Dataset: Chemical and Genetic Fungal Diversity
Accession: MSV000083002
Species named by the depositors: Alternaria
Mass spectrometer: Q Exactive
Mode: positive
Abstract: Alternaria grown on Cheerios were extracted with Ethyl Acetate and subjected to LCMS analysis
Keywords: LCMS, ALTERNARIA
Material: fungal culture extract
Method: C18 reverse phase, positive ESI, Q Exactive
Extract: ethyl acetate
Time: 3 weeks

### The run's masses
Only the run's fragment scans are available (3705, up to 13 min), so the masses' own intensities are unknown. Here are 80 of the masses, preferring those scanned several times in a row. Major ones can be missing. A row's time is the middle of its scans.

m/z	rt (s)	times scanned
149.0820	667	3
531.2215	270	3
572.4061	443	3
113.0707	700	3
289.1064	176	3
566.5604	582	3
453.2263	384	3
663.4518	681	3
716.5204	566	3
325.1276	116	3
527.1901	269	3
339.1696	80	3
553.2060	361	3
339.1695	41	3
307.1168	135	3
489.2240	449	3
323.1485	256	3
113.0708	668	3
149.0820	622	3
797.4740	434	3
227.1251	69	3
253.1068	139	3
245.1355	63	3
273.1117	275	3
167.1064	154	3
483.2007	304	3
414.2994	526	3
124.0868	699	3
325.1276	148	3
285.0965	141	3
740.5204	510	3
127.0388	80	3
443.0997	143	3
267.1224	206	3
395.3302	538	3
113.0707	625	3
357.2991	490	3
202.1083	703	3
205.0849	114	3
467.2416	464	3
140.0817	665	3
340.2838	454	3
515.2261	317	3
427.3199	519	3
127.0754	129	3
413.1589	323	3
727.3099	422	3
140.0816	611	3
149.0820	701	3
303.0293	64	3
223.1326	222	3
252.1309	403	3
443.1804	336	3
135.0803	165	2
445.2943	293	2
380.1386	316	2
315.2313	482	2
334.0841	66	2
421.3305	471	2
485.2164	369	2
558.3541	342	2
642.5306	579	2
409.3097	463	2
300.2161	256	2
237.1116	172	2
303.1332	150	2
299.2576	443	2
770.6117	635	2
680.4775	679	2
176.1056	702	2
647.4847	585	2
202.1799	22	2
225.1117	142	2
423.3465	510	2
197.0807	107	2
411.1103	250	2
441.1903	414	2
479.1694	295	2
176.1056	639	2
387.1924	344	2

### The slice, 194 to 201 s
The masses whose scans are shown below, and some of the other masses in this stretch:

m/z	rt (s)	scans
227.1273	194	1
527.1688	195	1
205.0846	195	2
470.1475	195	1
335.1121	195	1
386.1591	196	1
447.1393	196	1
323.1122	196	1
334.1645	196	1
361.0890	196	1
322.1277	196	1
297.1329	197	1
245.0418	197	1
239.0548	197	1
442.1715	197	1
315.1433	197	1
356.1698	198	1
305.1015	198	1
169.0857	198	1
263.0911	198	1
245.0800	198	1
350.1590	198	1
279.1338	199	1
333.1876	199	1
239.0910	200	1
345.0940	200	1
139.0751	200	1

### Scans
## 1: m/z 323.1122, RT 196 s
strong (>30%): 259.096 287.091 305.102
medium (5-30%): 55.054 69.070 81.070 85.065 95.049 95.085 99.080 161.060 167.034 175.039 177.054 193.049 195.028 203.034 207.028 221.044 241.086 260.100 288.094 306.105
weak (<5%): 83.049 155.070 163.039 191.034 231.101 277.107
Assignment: Ion formula C16H19O7+; adduct and structure open. Estimated probability 0.99.
Fragment ions: 55.054 C4H7+ | 69.070 C5H9+ | 81.070 C6H9+ | 83.049 C5H7O+ | 85.065 C5H9O+ | 95.049 C6H7O+ | 95.085 C7H11+ | 99.080 C6H11O+ | 155.070 C8H11O3+ (loss of C8H8O4) | 161.060 C10H9O2+ (loss of C6H10O5) | 163.039 C9H7O3+ (loss of C7H12O4) | 167.034 C8H7O4+ (loss of C8H12O3) | 175.039 C10H7O3+ (loss of C6H12O4) | 177.054 C10H9O3+ (loss of C6H10O4) | 191.034 C10H7O4+ (loss of C6H12O3) | 193.049 C10H9O4+ (loss of C6H10O3) | 195.028 C9H7O5+ (loss of C7H12O2) | 203.034 C11H7O4+ (loss of C5H12O3) | 207.028 C10H7O5+ (loss of C6H12O2) | 221.044 C11H9O5+ (loss of C5H10O2) | 231.101 C14H15O3+ (loss of C2H4O4) | 241.086 C15H13O3+ | 259.096 C15H15O4+ (loss of CH2O2 + H2O) | 277.107 C15H17O5+ (loss of CH2O2) | 287.091 C16H15O5+ (loss of 2 H2O) | 305.102 C16H17O6+ (loss of H2O)

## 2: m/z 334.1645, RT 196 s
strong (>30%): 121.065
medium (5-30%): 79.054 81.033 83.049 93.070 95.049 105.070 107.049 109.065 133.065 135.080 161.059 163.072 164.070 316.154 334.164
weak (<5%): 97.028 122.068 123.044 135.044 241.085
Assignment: Ion formula C18H24NO5+; adduct and structure open. Estimated probability 1.00.
Fragment ions: 79.054 C6H7+ | 81.033 C5H5O+ | 83.049 C5H7O+ | 93.070 C7H9+ | 95.049 C6H7O+ | 97.028 C5H5O2+ | 105.070 C8H9+ | 107.049 C7H7O+ | 109.065 C7H9O+ | 121.065 C8H9O+ | 123.044 C7H7O2+ | 133.065 C9H9O+ | 135.044 C8H7O2+ (loss of C10H17NO3) | 135.080 C9H11O+ (loss of C9H13NO4) | 161.059 C10H9O2+ (loss of C8H15NO3) | 164.070 C9H10NO2+ (loss of C9H14O3) | 241.085 C15H13O3+ | 316.154 C18H22NO4+ (loss of H2O) | 334.164 precursor

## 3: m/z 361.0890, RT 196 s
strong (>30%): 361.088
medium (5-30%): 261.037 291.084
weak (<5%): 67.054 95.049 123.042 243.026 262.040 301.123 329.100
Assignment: Likely formula C16H18O8 ([M+Na]+, ion C16H18NaO8+). Estimated probability 0.93.
Fragment ions: 67.054 C5H7+ | 95.049 C6H7O+ | 123.042 C5H8NaO2+ | 243.026 C11H8NaO5+ (loss of C5H10O3) | 261.037 C11H10NaO6+ (loss of C5H8O2) | 291.084 C13H16NaO6+ (loss of C3H2O2) | 361.088 precursor

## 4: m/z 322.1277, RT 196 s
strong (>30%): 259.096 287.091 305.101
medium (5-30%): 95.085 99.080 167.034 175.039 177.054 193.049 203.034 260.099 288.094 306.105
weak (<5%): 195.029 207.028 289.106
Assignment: Likely formula C16H16O6 ([M+NH4]+, ion C16H20NO6+). Estimated probability 0.99.
Fragment ions: 95.085 C7H11+ | 99.080 C6H11O+ | 167.034 C8H7O4+ (loss of C8H13NO2) | 175.039 C10H7O3+ (loss of C6H13NO3) | 177.054 C10H9O3+ (loss of C6H11NO3) | 193.049 C10H9O4+ (loss of C6H11NO2) | 195.029 C9H7O5+ (loss of C7H13NO) | 203.034 C11H7O4+ (loss of C5H13NO2) | 207.028 C10H7O5+ (loss of C6H13NO) | 259.096 C15H15O4+ (loss of CH5NO2) | 287.091 C16H15O5+ (loss of H2O + NH3) | 305.101 C16H17O6+ (loss of NH3)

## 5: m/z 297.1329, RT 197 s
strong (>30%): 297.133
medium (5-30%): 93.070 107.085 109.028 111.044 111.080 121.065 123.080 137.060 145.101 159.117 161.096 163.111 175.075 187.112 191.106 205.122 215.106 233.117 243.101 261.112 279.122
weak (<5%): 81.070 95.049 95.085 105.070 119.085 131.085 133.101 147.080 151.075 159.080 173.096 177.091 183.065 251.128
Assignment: Ion formula C15H21O6+; adduct and structure open. Estimated probability 1.00.
Fragment ions: 81.070 C6H9+ | 93.070 C7H9+ | 95.049 C6H7O+ | 95.085 C7H11+ | 105.070 C8H9+ (loss of C7H12O6) | 107.085 C8H11+ (loss of C7H10O6) | 109.028 C6H5O2+ (loss of C9H16O4) | 111.044 C6H7O2+ (loss of C9H14O4) | 111.080 C7H11O+ (loss of C8H10O5) | 119.085 C9H11+ (loss of C6H10O6) | 121.065 C8H9O+ (loss of C7H12O5) | 123.080 C8H11O+ (loss of C7H10O5) | 131.085 C10H11+ (loss of C5H10O6) | 133.101 C10H13+ (loss of C5H8O6) | 137.060 C8H9O2+ (loss of C7H12O4) | 145.101 C11H13+ (loss of C4H8O6) | 147.080 C10H11O+ (loss of C5H10O5) | 151.075 C9H11O2+ (loss of C6H10O4) | 159.080 C11H11O+ (loss of C4H10O5) | 159.117 C12H15+ (loss of C3H6O6) | 161.096 C11H13O+ (loss of C4H8O5) | 163.111 C11H15O+ (loss of C4H6O5) | 173.096 C12H13O+ (loss of C3H8O5) | 175.075 C11H11O2+ (loss of C4H10O4) | 177.091 C11H13O2+ (loss of C4H8O4) | 183.065 C9H11O4+ (loss of C6H10O2) | 187.112 C13H15O+ (loss of C2H6O5) | 191.106 C12H15O2+ (loss of C3H6O4) | 205.122 C13H17O2+ (loss of C2H4O4) | 215.106 C14H15O2+ | 233.117 C14H17O3+ (loss of CH2O2 + H2O) | 243.101 C15H15O3+ (loss of 3 H2O) | 251.128 C14H19O4+ (loss of CH2O2) | 261.112 C15H17O4+ (loss of 2 H2O) | 279.122 C15H19O5+ (loss of H2O) | 297.133 precursor

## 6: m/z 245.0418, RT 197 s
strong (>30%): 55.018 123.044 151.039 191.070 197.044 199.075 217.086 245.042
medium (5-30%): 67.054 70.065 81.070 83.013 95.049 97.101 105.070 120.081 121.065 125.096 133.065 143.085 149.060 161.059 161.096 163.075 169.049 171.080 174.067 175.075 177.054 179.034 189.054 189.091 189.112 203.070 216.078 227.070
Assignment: Low-mass fragments fit 169.049 C8H9O4+, 123.044 C7H7O2+, 121.065 C8H9O+, 105.070 C8H9+, 95.049 C6H7O+, 83.013 C4H3O2+, 70.065 C4H8N+, 67.054 C5H7+, 55.018 C3H3O+.

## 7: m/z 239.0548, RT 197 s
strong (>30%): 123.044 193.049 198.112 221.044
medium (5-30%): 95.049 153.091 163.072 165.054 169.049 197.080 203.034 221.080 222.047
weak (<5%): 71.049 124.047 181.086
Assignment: Likely formula C11H10O6 ([M+H]+, ion C11H11O6+). Estimated probability 0.94.
Fragment ions: 71.049 C4H7O+ (loss of C7H4O5) | 95.049 C6H7O+ (loss of C5H4O5) | 123.044 C7H7O2+ (loss of C4H4O4) | 165.054 C9H9O3+ (loss of C2H2O3) | 169.049 C8H9O4+ (loss of C3H2O2) | 193.049 C10H9O4+ (loss of CH2O2) | 203.034 C11H7O4+ (loss of 2 H2O) | 221.044 C11H9O5+ (loss of H2O)

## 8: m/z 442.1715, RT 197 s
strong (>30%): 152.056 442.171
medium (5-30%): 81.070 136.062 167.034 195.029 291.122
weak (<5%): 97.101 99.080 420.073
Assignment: Likely formula C21H23N5O6 ([M+H]+, ion C21H24N5O6+). Estimated probability 0.79.
Fragment ions: 81.070 C6H9+ | 97.101 C7H13+ | 99.080 C6H11O+ | 136.062 C5H6N5+ | 152.056 C5H6N5O+ | 167.034 C8H7O4+ | 195.029 C9H7O5+ | 291.122 C16H19O5+ (loss of C5H5N5O) | 442.171 precursor

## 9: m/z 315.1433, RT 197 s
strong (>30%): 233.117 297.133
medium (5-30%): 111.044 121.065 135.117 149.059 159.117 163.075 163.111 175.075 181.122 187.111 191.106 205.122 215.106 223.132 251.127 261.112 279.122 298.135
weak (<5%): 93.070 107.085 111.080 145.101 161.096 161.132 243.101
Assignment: Likely formula C15H22O7 ([M+H]+, ion C15H23O7+). Estimated probability 0.96.
Fragment ions: 93.070 C7H9+ | 107.085 C8H11+ | 111.044 C6H7O2+ | 111.080 C7H11O+ | 121.065 C8H9O+ (loss of C7H14O6) | 135.117 C10H15+ (loss of C5H8O7) | 145.101 C11H13+ (loss of C4H10O7) | 149.059 C9H9O2+ (loss of C6H14O5) | 159.117 C12H15+ (loss of C3H8O7) | 161.096 C11H13O+ (loss of C4H10O6) | 161.132 C12H17+ (loss of C3H6O7) | 163.075 C10H11O2+ (loss of C5H12O5) | 163.111 C11H15O+ (loss of C4H8O6) | 181.122 C11H17O2+ (loss of C4H6O5) | 187.111 C13H15O+ | 191.106 C12H15O2+ (loss of C3H8O5) | 205.122 C13H17O2+ (loss of C2H6O5) | 215.106 C14H15O2+ | 223.132 C13H19O3+ (loss of C2H4O4) | 233.117 C14H17O3+ | 243.101 C15H15O3+ | 251.127 C14H19O4+ (loss of CH2O2 + H2O) | 261.112 C15H17O4+ (loss of 3 H2O) | 279.122 C15H19O5+ (loss of 2 H2O) | 297.133 C15H21O6+ (loss of H2O)

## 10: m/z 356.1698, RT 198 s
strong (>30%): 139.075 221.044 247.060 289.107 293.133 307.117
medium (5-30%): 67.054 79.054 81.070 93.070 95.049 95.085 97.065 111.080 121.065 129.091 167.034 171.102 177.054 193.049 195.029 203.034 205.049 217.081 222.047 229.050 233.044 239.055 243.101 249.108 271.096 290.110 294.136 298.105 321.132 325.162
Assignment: Likely formula C17H22O7 ([M+NH4]+, ion C17H26NO7+). Estimated probability 0.95.
Fragment ions: 67.054 C5H7+ | 79.054 C6H7+ | 81.070 C6H9+ | 93.070 C7H9+ | 95.049 C6H7O+ | 95.085 C7H11+ | 97.065 C6H9O+ | 111.080 C7H11O+ | 121.065 C8H9O+ | 129.091 C7H13O2+ | 139.075 C8H11O2+ | 167.034 C8H7O4+ (loss of C9H19NO3) | 171.102 C9H15O3+ (loss of C8H11NO4) | 177.054 C10H9O3+ (loss of C7H17NO4) | 193.049 C10H9O4+ (loss of C7H17NO3) | 195.029 C9H7O5+ (loss of C8H19NO2) | 239.055 C11H11O6+ (loss of C6H15NO) | 243.101 C15H15O3+ | 271.096 C16H15O4+ | 289.107 C16H17O5+ | 307.117 C16H19O6+ | 321.132 C17H21O6+ (loss of H2O + NH3)

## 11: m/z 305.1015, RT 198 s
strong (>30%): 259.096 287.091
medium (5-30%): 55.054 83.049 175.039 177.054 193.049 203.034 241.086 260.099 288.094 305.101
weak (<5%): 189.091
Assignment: Comes out with scan 4, and together they fit one molecule, C16H16O6, as [M+NH4]+ there and [M+H]+ here. The ion is then C16H17O6+.
Fragment ions: 55.054 C4H7+ | 83.049 C5H7O+ | 175.039 C10H7O3+ (loss of C6H10O3) | 177.054 C10H9O3+ (loss of C6H8O3) | 189.091 C12H13O2+ (loss of C4H4O4) | 193.049 C10H9O4+ (loss of C6H8O2) | 203.034 C11H7O4+ (loss of C5H10O2) | 241.086 C15H13O3+ (loss of CH2O2 + H2O) | 259.096 C15H15O4+ (loss of CH2O2) | 287.091 C16H15O5+ (loss of H2O) | 305.101 precursor

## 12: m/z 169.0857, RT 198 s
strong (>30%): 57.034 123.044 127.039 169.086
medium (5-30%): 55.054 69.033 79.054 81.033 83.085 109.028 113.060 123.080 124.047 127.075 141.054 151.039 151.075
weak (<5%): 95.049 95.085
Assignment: Likely formula C9H12O3 ([M+H]+, ion C9H13O3+). Estimated probability 0.89.
Fragment ions: 55.054 C4H7+ (loss of C5H6O3) | 57.034 C3H5O+ (loss of C6H8O2) | 69.033 C4H5O+ (loss of C5H8O2) | 79.054 C6H7+ (loss of C3H6O3) | 81.033 C5H5O+ (loss of C4H8O2) | 83.085 C6H11+ (loss of C3H2O3) | 95.049 C6H7O+ (loss of C3H6O2) | 95.085 C7H11+ (loss of C2H2O3) | 109.028 C6H5O2+ (loss of C3H8O) | 113.060 C6H9O2+ (loss of C3H4O) | 123.044 C7H7O2+ (loss of C2H6O) | 123.080 C8H11O+ (loss of CH2O2) | 127.039 C6H7O3+ (loss of C3H6) | 127.075 C7H11O2+ (loss of C2H2O) | 141.054 C7H9O3+ (loss of C2H4) | 151.075 C9H11O2+ (loss of H2O) | 169.086 precursor

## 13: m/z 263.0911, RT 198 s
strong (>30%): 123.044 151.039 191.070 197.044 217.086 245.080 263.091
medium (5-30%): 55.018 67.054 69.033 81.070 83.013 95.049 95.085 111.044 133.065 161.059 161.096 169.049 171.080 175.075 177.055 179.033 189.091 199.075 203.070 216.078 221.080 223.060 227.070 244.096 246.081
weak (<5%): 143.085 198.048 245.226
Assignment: Ion formula C14H15O5+; adduct and structure open. Estimated probability 1.00.
Fragment ions: 55.018 C3H3O+ | 67.054 C5H7+ (loss of C9H8O5) | 69.033 C4H5O+ (loss of C10H10O4) | 81.070 C6H9+ (loss of C8H6O5) | 83.013 C4H3O2+ (loss of C10H12O3) | 95.049 C6H7O+ (loss of C8H8O4) | 95.085 C7H11+ (loss of C7H4O5) | 111.044 C6H7O2+ (loss of C8H8O3) | 123.044 C7H7O2+ (loss of C7H8O3) | 133.065 C9H9O+ (loss of C5H6O4) | 143.085 C11H11+ (loss of C3H4O5) | 151.039 C8H7O3+ (loss of C6H8O2) | 161.059 C10H9O2+ (loss of C4H6O3) | 161.096 C11H13O+ (loss of C3H2O4) | 169.049 C8H9O4+ (loss of C6H6O) | 171.080 C12H11O+ (loss of C2H4O4) | 175.075 C11H11O2+ (loss of C3H4O3) | 177.055 C10H9O3+ (loss of C4H6O2) | 179.033 C9H7O4+ (loss of C5H8O) | 189.091 C12H13O2+ (loss of C2H2O3) | 191.070 C11H11O3+ (loss of C3H4O2) | 197.044 C9H9O5+ (loss of C5H6) | 199.075 C13H11O2+ (loss of CH2O2 + H2O) | 203.070 C12H11O3+ (loss of C2H4O2) | 217.086 C13H13O3+ (loss of CH2O2) | 221.080 C12H13O4+ (loss of C2H2O) | 223.060 C11H11O5+ (loss of C3H4) | 227.070 C14H11O3+ (loss of 2 H2O) | 245.080 C14H13O4+ (loss of H2O) | 263.091 precursor

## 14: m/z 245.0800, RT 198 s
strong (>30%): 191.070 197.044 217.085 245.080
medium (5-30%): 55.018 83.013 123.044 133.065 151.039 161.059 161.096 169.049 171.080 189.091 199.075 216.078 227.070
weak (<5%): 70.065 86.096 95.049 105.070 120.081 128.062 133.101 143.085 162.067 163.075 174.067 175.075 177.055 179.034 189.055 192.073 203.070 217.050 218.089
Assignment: Ion formula C14H13O4+; adduct and structure open. Estimated probability 0.99.
Fragment ions: 55.018 C3H3O+ (loss of C11H10O3) | 83.013 C4H3O2+ (loss of C10H10O2) | 95.049 C6H7O+ (loss of C8H6O3) | 105.070 C8H9+ (loss of C6H4O4) | 123.044 C7H7O2+ (loss of C7H6O2) | 133.065 C9H9O+ (loss of C5H4O3) | 143.085 C11H11+ (loss of C3H2O4) | 151.039 C8H7O3+ (loss of C6H6O) | 161.059 C10H9O2+ (loss of C4H4O2) | 161.096 C11H13O+ (loss of C3O3) | 163.075 C10H11O2+ (loss of C4H2O2) | 169.049 C8H9O4+ (loss of C6H4) | 171.080 C12H11O+ (loss of C2H2O3) | 175.075 C11H11O2+ (loss of C3H2O2) | 177.055 C10H9O3+ (loss of C4H4O) | 179.034 C9H7O4+ (loss of C5H6) | 189.055 C11H9O3+ (loss of C3H4O) | 189.091 C12H13O2+ (loss of C2O2) | 191.070 C11H11O3+ (loss of C3H2O) | 199.075 C13H11O2+ (loss of CH2O2) | 203.070 C12H11O3+ (loss of C2H2O) | 216.078 C13H12O3+• | 217.050 C12H9O4+ (loss of C2H4) | 217.085 C13H13O3+ (loss of CO) | 227.070 C14H11O3+ (loss of H2O) | 245.080 precursor

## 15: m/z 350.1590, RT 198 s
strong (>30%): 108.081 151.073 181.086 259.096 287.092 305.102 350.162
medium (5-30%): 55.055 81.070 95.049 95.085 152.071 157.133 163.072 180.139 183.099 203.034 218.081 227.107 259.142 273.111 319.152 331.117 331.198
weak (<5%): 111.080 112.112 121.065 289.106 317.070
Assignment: Ion formula C18H24NO6+; adduct and structure open. Estimated probability 0.98.
Fragment ions: 55.055 C4H7+ | 81.070 C6H9+ | 95.049 C6H7O+ | 95.085 C7H11+ | 111.080 C7H11O+ | 121.065 C8H9O+ | 152.071 C8H10NO2+ (loss of C10H14O4) | 180.139 C11H18NO+ (loss of C7H6O5) | 181.086 C10H13O3+ (loss of C8H11NO3) | 203.034 C11H7O4+ (loss of C7H17NO2) | 218.081 C12H12NO3+ (loss of C6H12O3) | 227.107 C15H15O2+ (loss of C3H9NO4) | 259.096 C15H15O4+ (loss of C3H9NO2) | 273.111 C16H17O4+ (loss of C2H7NO2) | 287.092 C16H15O5+ | 289.106 C16H17O5+ (loss of C2H7NO) | 305.102 C16H17O6+ (loss of C2H7N) | 350.162 precursor

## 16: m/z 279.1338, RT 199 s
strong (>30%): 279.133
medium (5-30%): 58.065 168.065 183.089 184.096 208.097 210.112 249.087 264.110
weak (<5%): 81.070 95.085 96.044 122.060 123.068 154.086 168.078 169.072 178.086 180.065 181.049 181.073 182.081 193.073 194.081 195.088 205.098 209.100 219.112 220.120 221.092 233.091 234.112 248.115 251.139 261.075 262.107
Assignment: Best formula C14H18N2O4 as [M+H]+; not identified further.
Fragment ions: 58.065 C3H8N+ | 81.070 C6H9+ (loss of C8H10N2O4) | 95.085 C7H11+ (loss of C7H8N2O4) | 96.044 C5H6NO+ (loss of C9H13NO3) | 122.060 C7H8NO+ (loss of C7H11NO3) | 123.068 C7H9NO+• | 154.086 C8H12NO2+ (loss of C6H7NO2) | 168.065 C8H10NO3+ (loss of C6H9NO) | 168.078 C9H12O3+• | 178.086 C10H12NO2+ (loss of C4H7NO2) | 180.065 C9H10NO3+ (loss of C5H9NO) | 181.049 C9H9O4+ (loss of C5H10N2) | 182.081 C9H12NO3+ (loss of C5H7NO) | 183.089 C9H13NO3+• | 184.096 C9H14NO3+ (loss of C5H5NO) | 193.073 C10H11NO3+• | 194.081 C10H12NO3+ (loss of C4H7NO) | 205.098 C11H13N2O2+ (loss of C3H6O2) | 208.097 C11H14NO3+ (loss of C3H5NO) | 210.112 C11H16NO3+ (loss of C3H3NO) | 219.112 C12H15N2O2+ (loss of C2H4O2) | 220.120 C12H16N2O2+• | 221.092 C11H13N2O3+ (loss of C3H6O) | 233.091 C12H13N2O3+ (loss of C2H6O) | 234.112 C13H16NO3+ (loss of CH3NO) | 249.087 C12H13N2O4+ (loss of C2H6) | 251.139 C13H19N2O3+ (loss of CO) | 262.107 C14H16NO4+ (loss of NH3) | 264.110 C13H16N2O4+• | 279.133 precursor

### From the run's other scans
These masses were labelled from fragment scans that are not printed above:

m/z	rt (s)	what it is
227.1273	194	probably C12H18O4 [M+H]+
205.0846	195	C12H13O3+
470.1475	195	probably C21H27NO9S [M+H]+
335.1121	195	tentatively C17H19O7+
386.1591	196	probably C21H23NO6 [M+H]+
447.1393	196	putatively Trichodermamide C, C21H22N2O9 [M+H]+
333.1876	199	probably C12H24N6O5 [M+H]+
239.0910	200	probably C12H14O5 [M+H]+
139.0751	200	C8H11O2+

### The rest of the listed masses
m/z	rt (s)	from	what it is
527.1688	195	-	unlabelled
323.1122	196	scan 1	C16H19O7+
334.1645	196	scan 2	C18H24NO5+
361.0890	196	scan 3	probably C16H18O8 [M+Na]+
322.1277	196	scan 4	probably C16H16O6 [M+NH4]+
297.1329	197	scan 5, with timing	probably [M+H-H2O]+ of the molecule that gives 315.1433 (C15H22O7)
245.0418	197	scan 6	unlabelled
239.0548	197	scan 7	probably C11H10O6 [M+H]+
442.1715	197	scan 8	probably C21H23N5O6 [M+H]+
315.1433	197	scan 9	probably C15H22O7 [M+H]+
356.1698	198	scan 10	probably C17H22O7 [M+NH4]+
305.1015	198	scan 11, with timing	probably [M+H]+ of the molecule that gives 322.1277 (C16H16O6)
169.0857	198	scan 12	probably C9H12O3 [M+H]+
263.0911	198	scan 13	C14H15O5+
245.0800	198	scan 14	C14H13O4+
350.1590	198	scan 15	C18H24NO6+
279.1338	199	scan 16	probably C14H18N2O4 [M+H]+
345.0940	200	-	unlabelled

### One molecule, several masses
- At 196 s, 2 masses probably come from one molecule, C16H16O6: 322.1277 [M+NH4]+ and 305.1015 [M+H]+.
- At 197 s, 2 masses probably come from one molecule, C15H22O7: 315.1433 [M+H]+ and 297.1329 [M+H-H2O]+.